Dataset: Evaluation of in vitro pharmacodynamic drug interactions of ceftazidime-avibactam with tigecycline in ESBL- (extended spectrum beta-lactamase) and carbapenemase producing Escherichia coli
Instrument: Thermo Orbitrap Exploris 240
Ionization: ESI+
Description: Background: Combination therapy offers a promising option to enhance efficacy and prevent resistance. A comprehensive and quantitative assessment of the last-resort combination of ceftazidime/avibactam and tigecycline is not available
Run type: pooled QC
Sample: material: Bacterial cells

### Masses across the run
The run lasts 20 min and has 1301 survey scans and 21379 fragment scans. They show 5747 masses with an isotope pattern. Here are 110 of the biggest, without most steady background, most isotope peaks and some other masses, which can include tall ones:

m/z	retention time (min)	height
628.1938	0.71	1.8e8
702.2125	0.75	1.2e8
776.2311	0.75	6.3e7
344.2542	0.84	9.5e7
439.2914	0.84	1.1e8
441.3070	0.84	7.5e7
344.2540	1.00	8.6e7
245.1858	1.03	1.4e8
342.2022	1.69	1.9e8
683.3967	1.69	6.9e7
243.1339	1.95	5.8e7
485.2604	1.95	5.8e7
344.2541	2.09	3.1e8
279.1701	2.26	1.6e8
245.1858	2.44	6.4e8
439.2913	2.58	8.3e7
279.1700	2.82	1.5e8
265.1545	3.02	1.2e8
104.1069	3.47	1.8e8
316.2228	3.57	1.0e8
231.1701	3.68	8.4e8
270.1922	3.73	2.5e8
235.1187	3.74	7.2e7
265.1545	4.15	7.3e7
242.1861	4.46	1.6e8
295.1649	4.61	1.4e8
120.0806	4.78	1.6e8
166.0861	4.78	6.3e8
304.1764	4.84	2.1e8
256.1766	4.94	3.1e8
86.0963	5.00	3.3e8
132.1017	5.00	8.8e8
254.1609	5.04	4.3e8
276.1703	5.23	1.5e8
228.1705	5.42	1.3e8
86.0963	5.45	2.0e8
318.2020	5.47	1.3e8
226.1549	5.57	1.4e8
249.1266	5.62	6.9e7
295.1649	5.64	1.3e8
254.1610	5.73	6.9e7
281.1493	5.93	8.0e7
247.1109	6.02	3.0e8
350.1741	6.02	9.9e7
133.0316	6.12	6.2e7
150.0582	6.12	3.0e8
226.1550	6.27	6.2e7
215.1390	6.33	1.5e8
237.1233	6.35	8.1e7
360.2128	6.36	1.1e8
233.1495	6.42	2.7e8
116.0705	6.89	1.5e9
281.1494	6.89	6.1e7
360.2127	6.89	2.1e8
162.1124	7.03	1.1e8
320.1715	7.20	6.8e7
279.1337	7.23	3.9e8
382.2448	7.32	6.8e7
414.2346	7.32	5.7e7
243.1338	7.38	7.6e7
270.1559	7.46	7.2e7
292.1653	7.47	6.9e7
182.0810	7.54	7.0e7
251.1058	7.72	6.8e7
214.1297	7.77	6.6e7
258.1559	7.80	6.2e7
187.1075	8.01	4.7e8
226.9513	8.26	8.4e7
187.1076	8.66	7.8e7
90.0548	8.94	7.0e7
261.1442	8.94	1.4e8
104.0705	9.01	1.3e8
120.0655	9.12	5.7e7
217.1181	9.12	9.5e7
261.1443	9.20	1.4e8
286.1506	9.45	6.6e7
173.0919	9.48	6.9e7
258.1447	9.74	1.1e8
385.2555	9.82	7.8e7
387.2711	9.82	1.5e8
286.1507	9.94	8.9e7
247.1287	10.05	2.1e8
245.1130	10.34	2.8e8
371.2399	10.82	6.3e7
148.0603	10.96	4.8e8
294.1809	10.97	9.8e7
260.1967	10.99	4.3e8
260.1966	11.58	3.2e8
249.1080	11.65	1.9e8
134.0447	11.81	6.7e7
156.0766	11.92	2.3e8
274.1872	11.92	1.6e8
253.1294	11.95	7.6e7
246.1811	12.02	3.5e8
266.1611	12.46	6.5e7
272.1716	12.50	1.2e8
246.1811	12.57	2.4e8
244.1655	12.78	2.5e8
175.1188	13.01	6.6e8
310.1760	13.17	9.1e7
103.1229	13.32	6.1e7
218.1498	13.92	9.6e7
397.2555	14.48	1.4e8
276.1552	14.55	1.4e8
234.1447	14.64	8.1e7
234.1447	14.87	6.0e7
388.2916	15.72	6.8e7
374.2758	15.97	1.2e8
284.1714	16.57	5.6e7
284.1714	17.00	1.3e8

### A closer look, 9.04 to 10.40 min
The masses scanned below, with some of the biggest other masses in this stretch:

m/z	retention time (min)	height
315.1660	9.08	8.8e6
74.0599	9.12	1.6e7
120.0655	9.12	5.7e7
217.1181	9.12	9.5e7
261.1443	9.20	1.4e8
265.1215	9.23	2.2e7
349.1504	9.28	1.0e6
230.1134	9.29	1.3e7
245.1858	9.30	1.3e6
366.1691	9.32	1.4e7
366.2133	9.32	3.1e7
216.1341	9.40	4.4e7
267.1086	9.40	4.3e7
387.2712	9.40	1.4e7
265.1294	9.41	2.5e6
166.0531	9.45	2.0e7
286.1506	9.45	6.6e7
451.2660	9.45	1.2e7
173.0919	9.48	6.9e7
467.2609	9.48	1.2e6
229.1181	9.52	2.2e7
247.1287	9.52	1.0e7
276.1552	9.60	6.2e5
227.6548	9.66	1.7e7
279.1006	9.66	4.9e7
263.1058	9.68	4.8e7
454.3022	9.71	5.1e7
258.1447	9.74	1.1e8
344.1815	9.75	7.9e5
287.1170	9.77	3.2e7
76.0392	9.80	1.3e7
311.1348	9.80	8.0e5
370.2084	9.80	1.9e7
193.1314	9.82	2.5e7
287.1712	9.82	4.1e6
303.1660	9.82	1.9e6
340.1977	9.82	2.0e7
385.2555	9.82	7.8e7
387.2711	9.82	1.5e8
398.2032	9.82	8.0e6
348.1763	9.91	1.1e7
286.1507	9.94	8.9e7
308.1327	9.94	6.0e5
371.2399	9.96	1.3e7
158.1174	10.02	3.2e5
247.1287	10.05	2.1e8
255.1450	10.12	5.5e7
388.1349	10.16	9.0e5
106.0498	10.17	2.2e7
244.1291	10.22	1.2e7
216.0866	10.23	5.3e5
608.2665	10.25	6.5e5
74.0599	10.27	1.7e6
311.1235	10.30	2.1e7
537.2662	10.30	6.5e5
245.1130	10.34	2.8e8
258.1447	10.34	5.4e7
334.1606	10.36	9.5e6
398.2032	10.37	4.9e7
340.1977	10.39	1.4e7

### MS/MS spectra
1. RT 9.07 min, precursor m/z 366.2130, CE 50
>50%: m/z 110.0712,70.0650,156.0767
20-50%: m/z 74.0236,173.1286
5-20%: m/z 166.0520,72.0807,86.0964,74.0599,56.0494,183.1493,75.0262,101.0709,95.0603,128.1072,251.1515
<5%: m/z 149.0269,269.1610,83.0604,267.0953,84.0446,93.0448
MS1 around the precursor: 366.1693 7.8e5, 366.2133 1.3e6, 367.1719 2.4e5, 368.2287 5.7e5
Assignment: [M+H]+ of C17H27N5O4; a weak lead is CCC(C)C(NC(=O)C1CCCN1)C(=O)NC(Cc1cnc[nH]1)C(=O)O or something close to it.
Assigned peaks: 269.1610 = C12H21N4O3+ (C5H7NO lost); 183.1493 = C10H19N2O+; 173.1286 = C8H17N2O2+; 166.0520 = C11H6N2+•; 156.0767 = C6H10N3O2+; 128.1072 = C7H14NO+; 110.0712 = C5H8N3+; 101.0709 = C4H9N2O+; 95.0603 = C5H7N2+; 86.0964 = C5H12N+; 83.0604 = C4H7N2+; 74.0599 = C3H8NO+; 74.0236 = C2H4NO2+; 72.0807 = C4H10N+; 70.0650 = C4H8N+; 56.0494 = C3H6N+
Structure candidates for C17H27N5O4 [M+H]+, most likely first: 0.18 CCC(C)C(NC(=O)C1CCCN1)C(=O)NC(Cc1cnc[nH]1)C(=O)O; 0.08 CC(C)CC(NC(=O)C1CCCN1)C(=O)NC(Cc1cnc[nH]1)C(=O)O; 0.74 something else

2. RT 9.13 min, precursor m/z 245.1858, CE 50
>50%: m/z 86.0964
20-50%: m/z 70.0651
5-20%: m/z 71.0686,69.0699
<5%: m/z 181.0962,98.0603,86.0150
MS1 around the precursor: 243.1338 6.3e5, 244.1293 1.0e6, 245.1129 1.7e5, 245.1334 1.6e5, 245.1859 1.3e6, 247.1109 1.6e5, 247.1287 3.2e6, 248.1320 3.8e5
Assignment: [M+H]+ of C12H24N2O3; a weak lead is H-Leu-Ile-OH, CCC(C)C(NC(=O)C(N)CC(C)C)C(=O)O or something close to it.
Assigned peaks: 86.0964 = C5H12N+; 70.0651 = C4H8N+; 69.0699 = C5H9+

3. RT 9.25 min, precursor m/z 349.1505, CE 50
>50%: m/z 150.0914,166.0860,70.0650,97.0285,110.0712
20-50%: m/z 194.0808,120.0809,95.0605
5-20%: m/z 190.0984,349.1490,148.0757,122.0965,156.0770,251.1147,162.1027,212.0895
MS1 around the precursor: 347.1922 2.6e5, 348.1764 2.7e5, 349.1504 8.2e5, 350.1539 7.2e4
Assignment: Ion formula probably C16H21N4O5+. Likely class: Carboxylic acids and derivatives.
Assigned peaks: 349.1490 = C16H21N4O5+ (precursor); 194.0808 = C10H12NO3+; 190.0984 = C12H14O2+•; 166.0860 = C9H12NO2+; 162.1027 = C9H12N3+; 156.0770 = C6H10N3O2+; 150.0914 = C9H12NO+; 148.0757 = C9H10NO+; 122.0965 = C8H12N+; 120.0809 = C8H10N+; 110.0712 = C5H8N3+; 97.0285 = C5H5O2+; 95.0605 = C5H7N2+; 70.0650 = C4H8N+

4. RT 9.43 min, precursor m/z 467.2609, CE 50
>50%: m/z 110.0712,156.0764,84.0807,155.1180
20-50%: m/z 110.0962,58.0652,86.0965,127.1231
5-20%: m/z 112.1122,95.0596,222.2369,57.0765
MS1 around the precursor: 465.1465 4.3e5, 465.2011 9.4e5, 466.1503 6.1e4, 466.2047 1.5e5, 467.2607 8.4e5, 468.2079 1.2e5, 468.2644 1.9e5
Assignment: C21H35N6O6+ fits the precursor's mass; [M+H]+ of C21H34N6O6. Structure not assigned.
Assigned peaks: 156.0764 = C6H10N3O2+; 155.1180 = C8H15N2O+; 127.1231 = C7H15N2+; 112.1122 = C7H14N+; 110.0962 = C7H12N+; 110.0712 = C5H8N3+; 95.0596 = C5H7N2+; 86.0965 = C5H12N+; 84.0807 = C5H10N+; 58.0652 = C3H8N+

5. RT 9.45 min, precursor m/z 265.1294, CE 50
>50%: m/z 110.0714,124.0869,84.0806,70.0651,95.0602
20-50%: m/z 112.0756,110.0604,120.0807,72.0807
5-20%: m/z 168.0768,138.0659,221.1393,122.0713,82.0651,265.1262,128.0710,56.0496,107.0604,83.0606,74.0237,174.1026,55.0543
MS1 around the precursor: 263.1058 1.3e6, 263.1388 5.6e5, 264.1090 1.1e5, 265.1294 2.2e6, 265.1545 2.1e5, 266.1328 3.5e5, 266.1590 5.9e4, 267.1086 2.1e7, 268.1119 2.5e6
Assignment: Ion formula probably C12H17N4O3+.
Assigned peaks: 174.1026 = C10H12N3+ (C2H5NO3 lost); 168.0768 = C7H10N3O2+ (C5H7NO lost); 138.0659 = C6H8N3O+; 128.0710 = C6H10NO2+; 124.0869 = C6H10N3+; 122.0713 = C6H8N3+; 120.0807 = C8H10N+; 112.0756 = C6H10NO+; 110.0714 = C5H8N3+; 110.0604 = C6H8NO+; 107.0604 = C6H7N2+; 95.0602 = C5H7N2+; 84.0806 = C5H10N+; 83.0606 = C4H7N2+; 82.0651 = C5H8N+; 74.0237 = C2H4NO2+; 72.0807 = C4H10N+; 70.0651 = C4H8N+; 56.0496 = C3H6N+; 55.0543 = C4H7+

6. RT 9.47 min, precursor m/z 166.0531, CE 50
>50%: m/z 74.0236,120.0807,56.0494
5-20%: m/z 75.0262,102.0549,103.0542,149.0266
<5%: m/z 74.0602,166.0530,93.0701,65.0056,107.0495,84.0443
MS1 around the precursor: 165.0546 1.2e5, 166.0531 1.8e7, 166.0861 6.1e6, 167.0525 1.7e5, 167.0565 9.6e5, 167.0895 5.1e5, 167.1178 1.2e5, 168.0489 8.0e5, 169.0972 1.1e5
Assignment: Composition C5H12NO3S+; not identified further. Likely class: Carboxylic acids and derivatives.
Assigned peaks: 166.0530 = C5H12NO3S+ (precursor); 149.0266 = C5H9O3S+ (NH3 lost); 102.0549 = C4H8NO2+ (CH4OS lost); 74.0236 = C2H4NO2+ (C3H8OS lost); 56.0494 = C3H6N+

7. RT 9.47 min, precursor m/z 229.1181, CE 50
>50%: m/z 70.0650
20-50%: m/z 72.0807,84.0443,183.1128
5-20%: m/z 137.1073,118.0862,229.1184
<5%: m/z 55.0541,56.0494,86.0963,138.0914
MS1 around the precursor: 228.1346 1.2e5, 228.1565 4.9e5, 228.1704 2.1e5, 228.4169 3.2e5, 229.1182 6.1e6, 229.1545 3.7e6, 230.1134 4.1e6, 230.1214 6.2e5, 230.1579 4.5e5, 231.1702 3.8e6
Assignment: Level 3: C10H16N2O4 | [M+H]+ | Pyroglutamylvaline or isomer | CC(C)C(NC(=O)C1CCC(=O)N1)C(=O)O. (Organic acids and derivatives / Carboxylic acids and derivatives).
Assigned peaks: 229.1184 = C10H17N2O4+ (precursor); 183.1128 = C9H15N2O2+ (CH2O2 lost); 138.0914 = C8H12NO+ (C2H5NO3 lost); 118.0862 = C5H12NO2+; 86.0963 = C5H12N+; 84.0443 = C4H6NO+; 72.0807 = C4H10N+; 70.0650 = C4H8N+; 56.0494 = C3H6N+; 55.0541 = C4H7+

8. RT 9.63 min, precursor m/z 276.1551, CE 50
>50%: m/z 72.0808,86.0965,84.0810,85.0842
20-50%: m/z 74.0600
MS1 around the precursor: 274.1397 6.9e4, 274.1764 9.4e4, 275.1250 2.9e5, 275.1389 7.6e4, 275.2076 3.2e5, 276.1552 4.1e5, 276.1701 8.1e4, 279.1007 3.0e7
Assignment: Composition C11H22N3O5+; not identified further. Another ion of the same compound would help confirm this.
Assigned peaks: 86.0965 = C5H12N+; 84.0810 = C5H10N+; 74.0600 = C3H8NO+; 72.0808 = C4H10N+

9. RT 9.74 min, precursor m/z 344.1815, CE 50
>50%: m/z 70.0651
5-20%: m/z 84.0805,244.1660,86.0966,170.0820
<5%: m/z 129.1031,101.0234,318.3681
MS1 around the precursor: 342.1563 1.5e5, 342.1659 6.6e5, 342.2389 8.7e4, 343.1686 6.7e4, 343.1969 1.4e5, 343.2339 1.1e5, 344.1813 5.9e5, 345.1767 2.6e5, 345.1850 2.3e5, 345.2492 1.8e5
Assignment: Ion C15H26N3O6+, likely [M+H]+ of C15H25N3O6; structure open.
Assigned peaks: 244.1660 = C11H22N3O3+; 170.0820 = C8H12NO3+; 129.1031 = C6H13N2O+; 101.0234 = C4H5O3+; 86.0966 = C5H12N+; 84.0805 = C5H10N+; 70.0651 = C4H8N+
Structure candidates for C15H25N3O6 [M+H]+, most likely first: 0.13 NCCCCC(NC(=O)C1CCCN1C(=O)CCC(=O)O)C(=O)O (in silico); 0.87 something else

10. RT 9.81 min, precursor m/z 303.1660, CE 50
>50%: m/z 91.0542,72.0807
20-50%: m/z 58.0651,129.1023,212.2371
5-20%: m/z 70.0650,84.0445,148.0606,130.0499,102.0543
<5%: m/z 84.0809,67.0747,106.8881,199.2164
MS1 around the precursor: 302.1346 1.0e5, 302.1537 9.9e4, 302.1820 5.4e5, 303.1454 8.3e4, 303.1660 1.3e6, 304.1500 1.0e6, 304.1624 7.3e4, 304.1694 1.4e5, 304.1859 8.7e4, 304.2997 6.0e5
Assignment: Ion C12H23N4O5+, likely [M+H]+ of C12H22N4O5; structure open. This scan alone may not settle the call.
Assigned peaks: 148.0606 = C5H10NO4+; 130.0499 = C5H8NO3+; 129.1023 = C6H13N2O+; 102.0543 = C4H8NO2+; 91.0542 = C7H7+; 84.0809 = C5H10N+; 84.0445 = C4H6NO+; 72.0807 = C4H10N+; 70.0650 = C4H8N+; 58.0651 = C3H8N+
Structure candidates for C12H22N4O5 [M+H]+, most likely first: 0.30 Gly-Val-Gln, CC(C)C(NC(=O)CN)C(=O)NC(CCC(N)=O)C(=O)O; 0.05 Val-Gly-Gln, CC(C)C(N)C(=O)NCC(=O)NC(CCC(N)=O)C(=O)O; 0.65 something else

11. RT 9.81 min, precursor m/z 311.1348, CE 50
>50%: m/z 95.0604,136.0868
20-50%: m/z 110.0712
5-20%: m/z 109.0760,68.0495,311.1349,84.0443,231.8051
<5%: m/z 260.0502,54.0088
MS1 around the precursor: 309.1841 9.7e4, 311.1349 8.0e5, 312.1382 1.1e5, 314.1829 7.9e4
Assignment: Ion formula probably C13H19N4O5+.
Assigned peaks: 311.1349 = C13H19N4O5+ (precursor); 136.0868 = C7H10N3+; 110.0712 = C5H8N3+; 109.0760 = C6H9N2+; 95.0604 = C5H7N2+; 84.0443 = C4H6NO+; 68.0495 = C4H6N+

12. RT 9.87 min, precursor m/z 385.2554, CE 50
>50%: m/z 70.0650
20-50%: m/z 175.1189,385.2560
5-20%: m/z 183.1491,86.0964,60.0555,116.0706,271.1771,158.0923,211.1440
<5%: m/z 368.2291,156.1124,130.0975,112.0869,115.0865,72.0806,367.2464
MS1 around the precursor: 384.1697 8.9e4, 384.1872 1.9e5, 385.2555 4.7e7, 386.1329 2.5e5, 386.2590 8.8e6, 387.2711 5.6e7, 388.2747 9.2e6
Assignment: Ion C17H33N6O4+, likely [M+H]+ of C17H32N6O4; structure open. Likely class: Polypeptides.
Assigned peaks: 385.2560 = C17H33N6O4+ (precursor); 368.2291 = C17H30N5O4+ (NH3 lost); 271.1771 = C12H23N4O3+; 211.1440 = C11H19N2O2+; 183.1491 = C10H19N2O+; 175.1189 = C6H15N4O2+; 158.0923 = C6H12N3O2+; 116.0706 = C5H10NO2+; 86.0964 = C5H12N+; 70.0650 = C4H8N+
Structure candidates for C17H32N6O4 [M+H]+, most likely first: 0.34 prolylisoleucylarginine, CCC(C)C(NC(=O)C1CCCN1)C(=O)NC(CCCN=C(N)N)C(=O)O; 0.05 Pro-Leu-Arg, CC(C)CC(NC(=O)C1CCCN1)C(=O)NC(CCCN=C(N)N)C(=O)O; 0.61 something else

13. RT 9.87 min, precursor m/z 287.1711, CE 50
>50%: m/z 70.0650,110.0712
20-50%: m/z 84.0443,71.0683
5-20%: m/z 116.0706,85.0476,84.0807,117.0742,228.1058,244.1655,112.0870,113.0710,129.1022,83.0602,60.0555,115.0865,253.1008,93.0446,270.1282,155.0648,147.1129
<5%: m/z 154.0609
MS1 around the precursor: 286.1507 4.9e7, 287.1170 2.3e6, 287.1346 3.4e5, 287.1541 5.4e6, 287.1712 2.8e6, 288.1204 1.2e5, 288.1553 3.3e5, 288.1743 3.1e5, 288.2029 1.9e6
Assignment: Ion C12H23N4O4+, likely [M+H]+ of C12H22N4O4; structure open.
Assigned peaks: 244.1655 = C11H22N3O3+ (HNCO lost); 154.0609 = C6H8N3O2+; 147.1129 = C6H15N2O2+; 129.1022 = C6H13N2O+; 116.0706 = C5H10NO2+; 115.0865 = C5H11N2O+; 113.0710 = C5H9N2O+; 112.0870 = C5H10N3+; 110.0712 = C5H8N3+; 93.0446 = C5H5N2+; 84.0807 = C5H10N+; 84.0443 = C4H6NO+; 83.0602 = C4H7N2+; 70.0650 = C4H8N+

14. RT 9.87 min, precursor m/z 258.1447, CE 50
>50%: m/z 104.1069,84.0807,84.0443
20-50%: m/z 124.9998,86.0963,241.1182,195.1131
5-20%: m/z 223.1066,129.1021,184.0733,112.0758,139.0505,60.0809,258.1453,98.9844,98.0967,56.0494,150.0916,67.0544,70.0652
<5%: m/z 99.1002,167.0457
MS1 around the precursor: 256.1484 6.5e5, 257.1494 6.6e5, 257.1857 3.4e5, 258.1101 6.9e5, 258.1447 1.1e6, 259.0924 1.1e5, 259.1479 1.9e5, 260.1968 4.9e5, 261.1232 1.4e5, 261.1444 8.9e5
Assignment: Ion formula probably C11H20N3O4+. Likely class: Carboxylic acids and derivatives.
Assigned peaks: 258.1453 = C11H20N3O4+ (precursor); 241.1182 = C11H17N2O4+ (NH3 lost); 223.1066 = C11H15N2O3+ (H2O + NH3 lost); 195.1131 = C10H15N2O2+ (CH5NO2 lost); 150.0916 = C9H12NO+; 139.0505 = C6H7N2O2+; 129.1021 = C6H13N2O+; 112.0758 = C6H10NO+; 104.1069 = C5H14NO+; 98.0967 = C6H12N+; 86.0963 = C5H12N+; 84.0807 = C5H10N+; 84.0443 = C4H6NO+; 70.0652 = C4H8N+; 67.0544 = C5H7+; 60.0809 = C3H10N+; 56.0494 = C3H6N+

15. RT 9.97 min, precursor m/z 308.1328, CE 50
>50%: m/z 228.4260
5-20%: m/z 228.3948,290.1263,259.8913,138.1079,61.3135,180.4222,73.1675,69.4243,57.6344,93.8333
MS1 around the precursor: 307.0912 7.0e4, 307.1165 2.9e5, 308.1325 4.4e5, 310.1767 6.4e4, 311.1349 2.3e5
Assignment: Composition C11H19N5NaO4+; not identified further. Another ion of the same compound would help confirm this. Much of the strong signal is not assigned to this ion.

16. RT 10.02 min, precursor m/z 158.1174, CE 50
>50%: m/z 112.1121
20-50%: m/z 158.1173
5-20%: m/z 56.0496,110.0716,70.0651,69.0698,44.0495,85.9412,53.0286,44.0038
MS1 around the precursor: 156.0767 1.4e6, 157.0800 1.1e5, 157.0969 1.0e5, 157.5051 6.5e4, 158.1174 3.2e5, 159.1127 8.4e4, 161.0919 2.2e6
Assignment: Ion C8H16NO2+, likely [M+H]+ of C8H15NO2; structure open.
Assigned peaks: 158.1173 = C8H16NO2+ (precursor); 112.1121 = C7H14N+ (CH2O2 lost); 70.0651 = C4H8N+ (C4H8O2 lost); 69.0698 = C5H9+ (C3H7NO2 lost); 56.0496 = C3H6N+; 44.0495 = C2H6N+
Structure candidates for C8H15NO2 [M+H]+, most likely first: 0.18 2-(ethenylamino)-4-methylpentanoic acid, C=CNC(CC(C)C)C(=O)O; 0.09 2-methyl-4-(2-methylpropyl)-1,3-oxazolidin-5-one, CC(C)CC1NC(C)OC1=O; 0.06 2-(pentylideneamino)propanoic acid, CCCCC=NC(C)C(=O)O; 0.05 C=CNC(C(=O)O)C(C)CC (in silico); 0.62 something else

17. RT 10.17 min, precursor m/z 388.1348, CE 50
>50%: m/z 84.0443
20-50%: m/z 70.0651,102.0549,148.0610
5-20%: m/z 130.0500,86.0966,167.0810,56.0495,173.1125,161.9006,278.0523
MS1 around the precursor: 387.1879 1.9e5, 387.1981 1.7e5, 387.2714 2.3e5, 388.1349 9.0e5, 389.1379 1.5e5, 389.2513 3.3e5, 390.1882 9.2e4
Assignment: Ion formula probably C15H22N3O9+.
Assigned peaks: 167.0810 = C8H11N2O2+; 148.0610 = C5H10NO4+; 130.0500 = C5H8NO3+; 102.0549 = C4H8NO2+; 86.0966 = C5H12N+; 84.0443 = C4H6NO+; 70.0651 = C4H8N+; 56.0495 = C3H6N+

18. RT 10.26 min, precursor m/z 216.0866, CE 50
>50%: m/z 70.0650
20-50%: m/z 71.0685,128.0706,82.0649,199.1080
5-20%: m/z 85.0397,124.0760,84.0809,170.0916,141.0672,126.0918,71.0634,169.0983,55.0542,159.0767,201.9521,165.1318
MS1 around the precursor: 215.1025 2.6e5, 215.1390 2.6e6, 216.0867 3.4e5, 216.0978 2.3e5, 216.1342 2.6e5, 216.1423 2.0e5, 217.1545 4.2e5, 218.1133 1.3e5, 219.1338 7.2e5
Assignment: Ion C9H14NO5+, likely [M+H]+ of C9H13NO5; structure open. Likely class: Carboxylic acids and derivatives.
Assigned peaks: 128.0706 = C6H10NO2+ (C3H4O3 lost); 126.0918 = C7H12NO+ (C2H2O4 lost); 124.0760 = C7H10NO+ (C2H4O4 lost); 84.0809 = C5H10N+; 82.0649 = C5H8N+; 70.0650 = C4H8N+; 55.0542 = C4H7+
Structure candidates for C9H13NO5 [M+H]+, most likely first: 0.05 CC(=O)NC1(C(=O)O)CCC(C(=O)O)C1 (in silico); 0.05 CC(=O)N1C(C(=O)O)CCCC1C(=O)O (in silico); 0.90 something else

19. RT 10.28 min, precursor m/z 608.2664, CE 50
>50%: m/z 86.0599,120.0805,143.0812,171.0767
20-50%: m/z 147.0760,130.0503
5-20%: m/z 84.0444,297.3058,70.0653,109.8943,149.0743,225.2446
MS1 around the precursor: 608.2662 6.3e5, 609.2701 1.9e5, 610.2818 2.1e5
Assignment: Composition C26H38N7O10+; not identified further.
Assigned peaks: 171.0767 = C7H11N2O3+; 147.0760 = C5H11N2O3+; 143.0812 = C6H11N2O2+; 130.0503 = C5H8NO3+; 120.0805 = C8H10N+; 86.0599 = C4H8NO+; 84.0444 = C4H6NO+; 70.0653 = C4H8N+

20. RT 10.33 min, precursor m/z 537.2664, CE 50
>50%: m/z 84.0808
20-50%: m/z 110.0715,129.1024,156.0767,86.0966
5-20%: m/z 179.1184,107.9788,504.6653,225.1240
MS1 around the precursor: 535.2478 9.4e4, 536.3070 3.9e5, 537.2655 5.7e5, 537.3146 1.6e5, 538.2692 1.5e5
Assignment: Low-mass fragments fit 156.0767 C6H10N3O2+, 129.1024 C6H13N2O+, 110.0715 C5H8N3+, 86.0966 C5H12N+, 84.0808 C5H10N+. Possible markers: 110.0715 (histidine immonium), 86.0966 (leucine or isoleucine immonium), 84.0808 (lysine or pipecolate immonium).

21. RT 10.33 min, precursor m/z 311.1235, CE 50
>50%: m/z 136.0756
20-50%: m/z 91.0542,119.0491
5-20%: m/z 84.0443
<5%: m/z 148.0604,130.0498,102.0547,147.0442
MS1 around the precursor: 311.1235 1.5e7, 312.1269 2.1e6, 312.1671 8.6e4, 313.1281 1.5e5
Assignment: [M+H]+ of C14H18N2O6; probably tyrosylglutamic acid, NC(Cc1ccc(O)cc1)C(=O)NC(CCC(=O)O)C(=O)O or a near isomer. Likely class: Carboxylic acids and derivatives.
Assigned peaks: 148.0604 = C5H10NO4+; 136.0756 = C8H10NO+; 119.0491 = C8H7O+; 91.0542 = C7H7+; 84.0443 = C4H6NO+

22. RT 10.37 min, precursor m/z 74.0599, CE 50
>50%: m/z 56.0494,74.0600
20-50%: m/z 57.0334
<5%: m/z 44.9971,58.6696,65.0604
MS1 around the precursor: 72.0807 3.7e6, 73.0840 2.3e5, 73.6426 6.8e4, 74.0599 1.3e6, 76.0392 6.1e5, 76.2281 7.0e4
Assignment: Ion C3H8NO+, likely [M+H]+ of C3H7NO; structure open.
Assigned peaks: 74.0600 = C3H8NO+ (precursor); 57.0334 = C3H5O+ (NH3 lost); 56.0494 = C3H6N+ (H2O lost)
Structure candidates for C3H7NO [M+H]+, most likely first: 0.28 2-aminoprop-2-en-1-ol, C=C(N)CO; 0.12 Propanamide, CCC(N)=O; 0.10 N-Methylacetamide, CNC(C)=O; 0.50 something else

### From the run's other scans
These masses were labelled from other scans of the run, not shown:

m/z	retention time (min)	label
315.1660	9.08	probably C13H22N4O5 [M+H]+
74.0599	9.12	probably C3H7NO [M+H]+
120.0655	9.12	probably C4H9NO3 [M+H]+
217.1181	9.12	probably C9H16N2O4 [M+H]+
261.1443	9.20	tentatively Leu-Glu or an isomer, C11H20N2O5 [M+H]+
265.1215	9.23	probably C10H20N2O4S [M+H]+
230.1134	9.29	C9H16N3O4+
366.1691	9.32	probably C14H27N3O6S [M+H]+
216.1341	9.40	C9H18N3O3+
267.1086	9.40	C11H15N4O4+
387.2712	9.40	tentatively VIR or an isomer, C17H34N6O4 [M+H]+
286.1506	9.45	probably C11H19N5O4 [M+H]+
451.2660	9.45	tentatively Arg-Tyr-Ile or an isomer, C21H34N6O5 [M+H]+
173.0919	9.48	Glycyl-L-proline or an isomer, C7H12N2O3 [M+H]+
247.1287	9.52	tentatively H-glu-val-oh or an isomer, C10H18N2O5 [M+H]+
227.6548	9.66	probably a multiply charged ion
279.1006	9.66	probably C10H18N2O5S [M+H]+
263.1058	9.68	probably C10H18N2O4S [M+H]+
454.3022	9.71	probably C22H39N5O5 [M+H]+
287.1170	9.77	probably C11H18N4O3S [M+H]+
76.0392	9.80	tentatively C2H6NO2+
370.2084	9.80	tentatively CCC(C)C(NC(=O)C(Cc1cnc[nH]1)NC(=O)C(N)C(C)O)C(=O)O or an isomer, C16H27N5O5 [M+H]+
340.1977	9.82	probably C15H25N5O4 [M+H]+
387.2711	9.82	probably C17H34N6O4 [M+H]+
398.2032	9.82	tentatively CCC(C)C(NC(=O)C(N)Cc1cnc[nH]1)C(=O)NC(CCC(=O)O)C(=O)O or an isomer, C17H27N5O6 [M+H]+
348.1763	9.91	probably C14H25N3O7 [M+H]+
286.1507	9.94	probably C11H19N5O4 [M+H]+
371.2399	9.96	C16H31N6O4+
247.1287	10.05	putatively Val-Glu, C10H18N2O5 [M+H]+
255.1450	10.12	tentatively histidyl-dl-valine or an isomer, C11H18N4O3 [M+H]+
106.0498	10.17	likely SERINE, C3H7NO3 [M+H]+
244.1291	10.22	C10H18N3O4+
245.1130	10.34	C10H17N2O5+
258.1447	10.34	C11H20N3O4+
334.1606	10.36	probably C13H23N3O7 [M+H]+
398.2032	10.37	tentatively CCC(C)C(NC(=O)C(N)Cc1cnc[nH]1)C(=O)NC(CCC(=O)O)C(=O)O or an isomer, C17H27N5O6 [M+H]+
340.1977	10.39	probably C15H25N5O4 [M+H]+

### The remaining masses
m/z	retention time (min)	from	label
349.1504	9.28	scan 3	tentatively C16H21N4O5+
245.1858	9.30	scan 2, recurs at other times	tentatively H-Leu-Ile-OH or an isomer, C12H24N2O3 [M+H]+ (perhaps background, or a peak's tail)
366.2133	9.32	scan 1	tentatively CCC(C)C(NC(=O)C1CCCN1)C(=O)NC(Cc1cnc[nH]1)C(=O)O or an isomer, C17H27N5O4 [M+H]+
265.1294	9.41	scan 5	tentatively C12H17N4O3+
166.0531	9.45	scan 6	C5H12NO3S+
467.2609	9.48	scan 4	probably C21H34N6O6 [M+H]+
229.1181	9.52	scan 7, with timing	tentatively Pyroglutamylvaline or an isomer, C10H16N2O4 [M+H]+, though it may just be [M+H-H2O]+ of the molecule that gives 247.1287 (tentatively H-glu-val-oh or an isomer)
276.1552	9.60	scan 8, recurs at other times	probably C11H22N3O5+ (perhaps background, or a peak's tail)
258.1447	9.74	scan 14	tentatively C11H20N3O4+
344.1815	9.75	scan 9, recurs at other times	probably C15H25N3O6 [M+H]+ (perhaps background, or a peak's tail)
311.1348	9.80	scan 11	tentatively C13H19N4O5+
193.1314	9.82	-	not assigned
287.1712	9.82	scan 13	probably C12H22N4O4 [M+H]+
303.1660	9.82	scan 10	probably C12H22N4O5 [M+H]+
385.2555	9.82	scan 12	probably C17H32N6O4 [M+H]+
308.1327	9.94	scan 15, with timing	probably [M+Na]+ of the molecule that gives 286.1507 (C11H19N5O4)
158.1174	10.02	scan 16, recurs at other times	probably C8H15NO2 [M+H]+ (perhaps background, or a peak's tail)
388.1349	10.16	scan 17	tentatively C15H22N3O9+
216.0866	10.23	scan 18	probably C9H13NO5 [M+H]+
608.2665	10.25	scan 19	C26H38N7O10+
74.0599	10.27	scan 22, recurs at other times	probably C3H7NO [M+H]+ (perhaps background, or a peak's tail)
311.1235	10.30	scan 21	likely tyrosylglutamic acid or an isomer, C14H18N2O6 [M+H]+
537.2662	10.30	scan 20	not assigned

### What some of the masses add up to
- At 9.94 min, 2 masses probably come from one molecule, C11H19N5O4: 286.1507 [M+H]+ and 308.1327 [M+Na]+.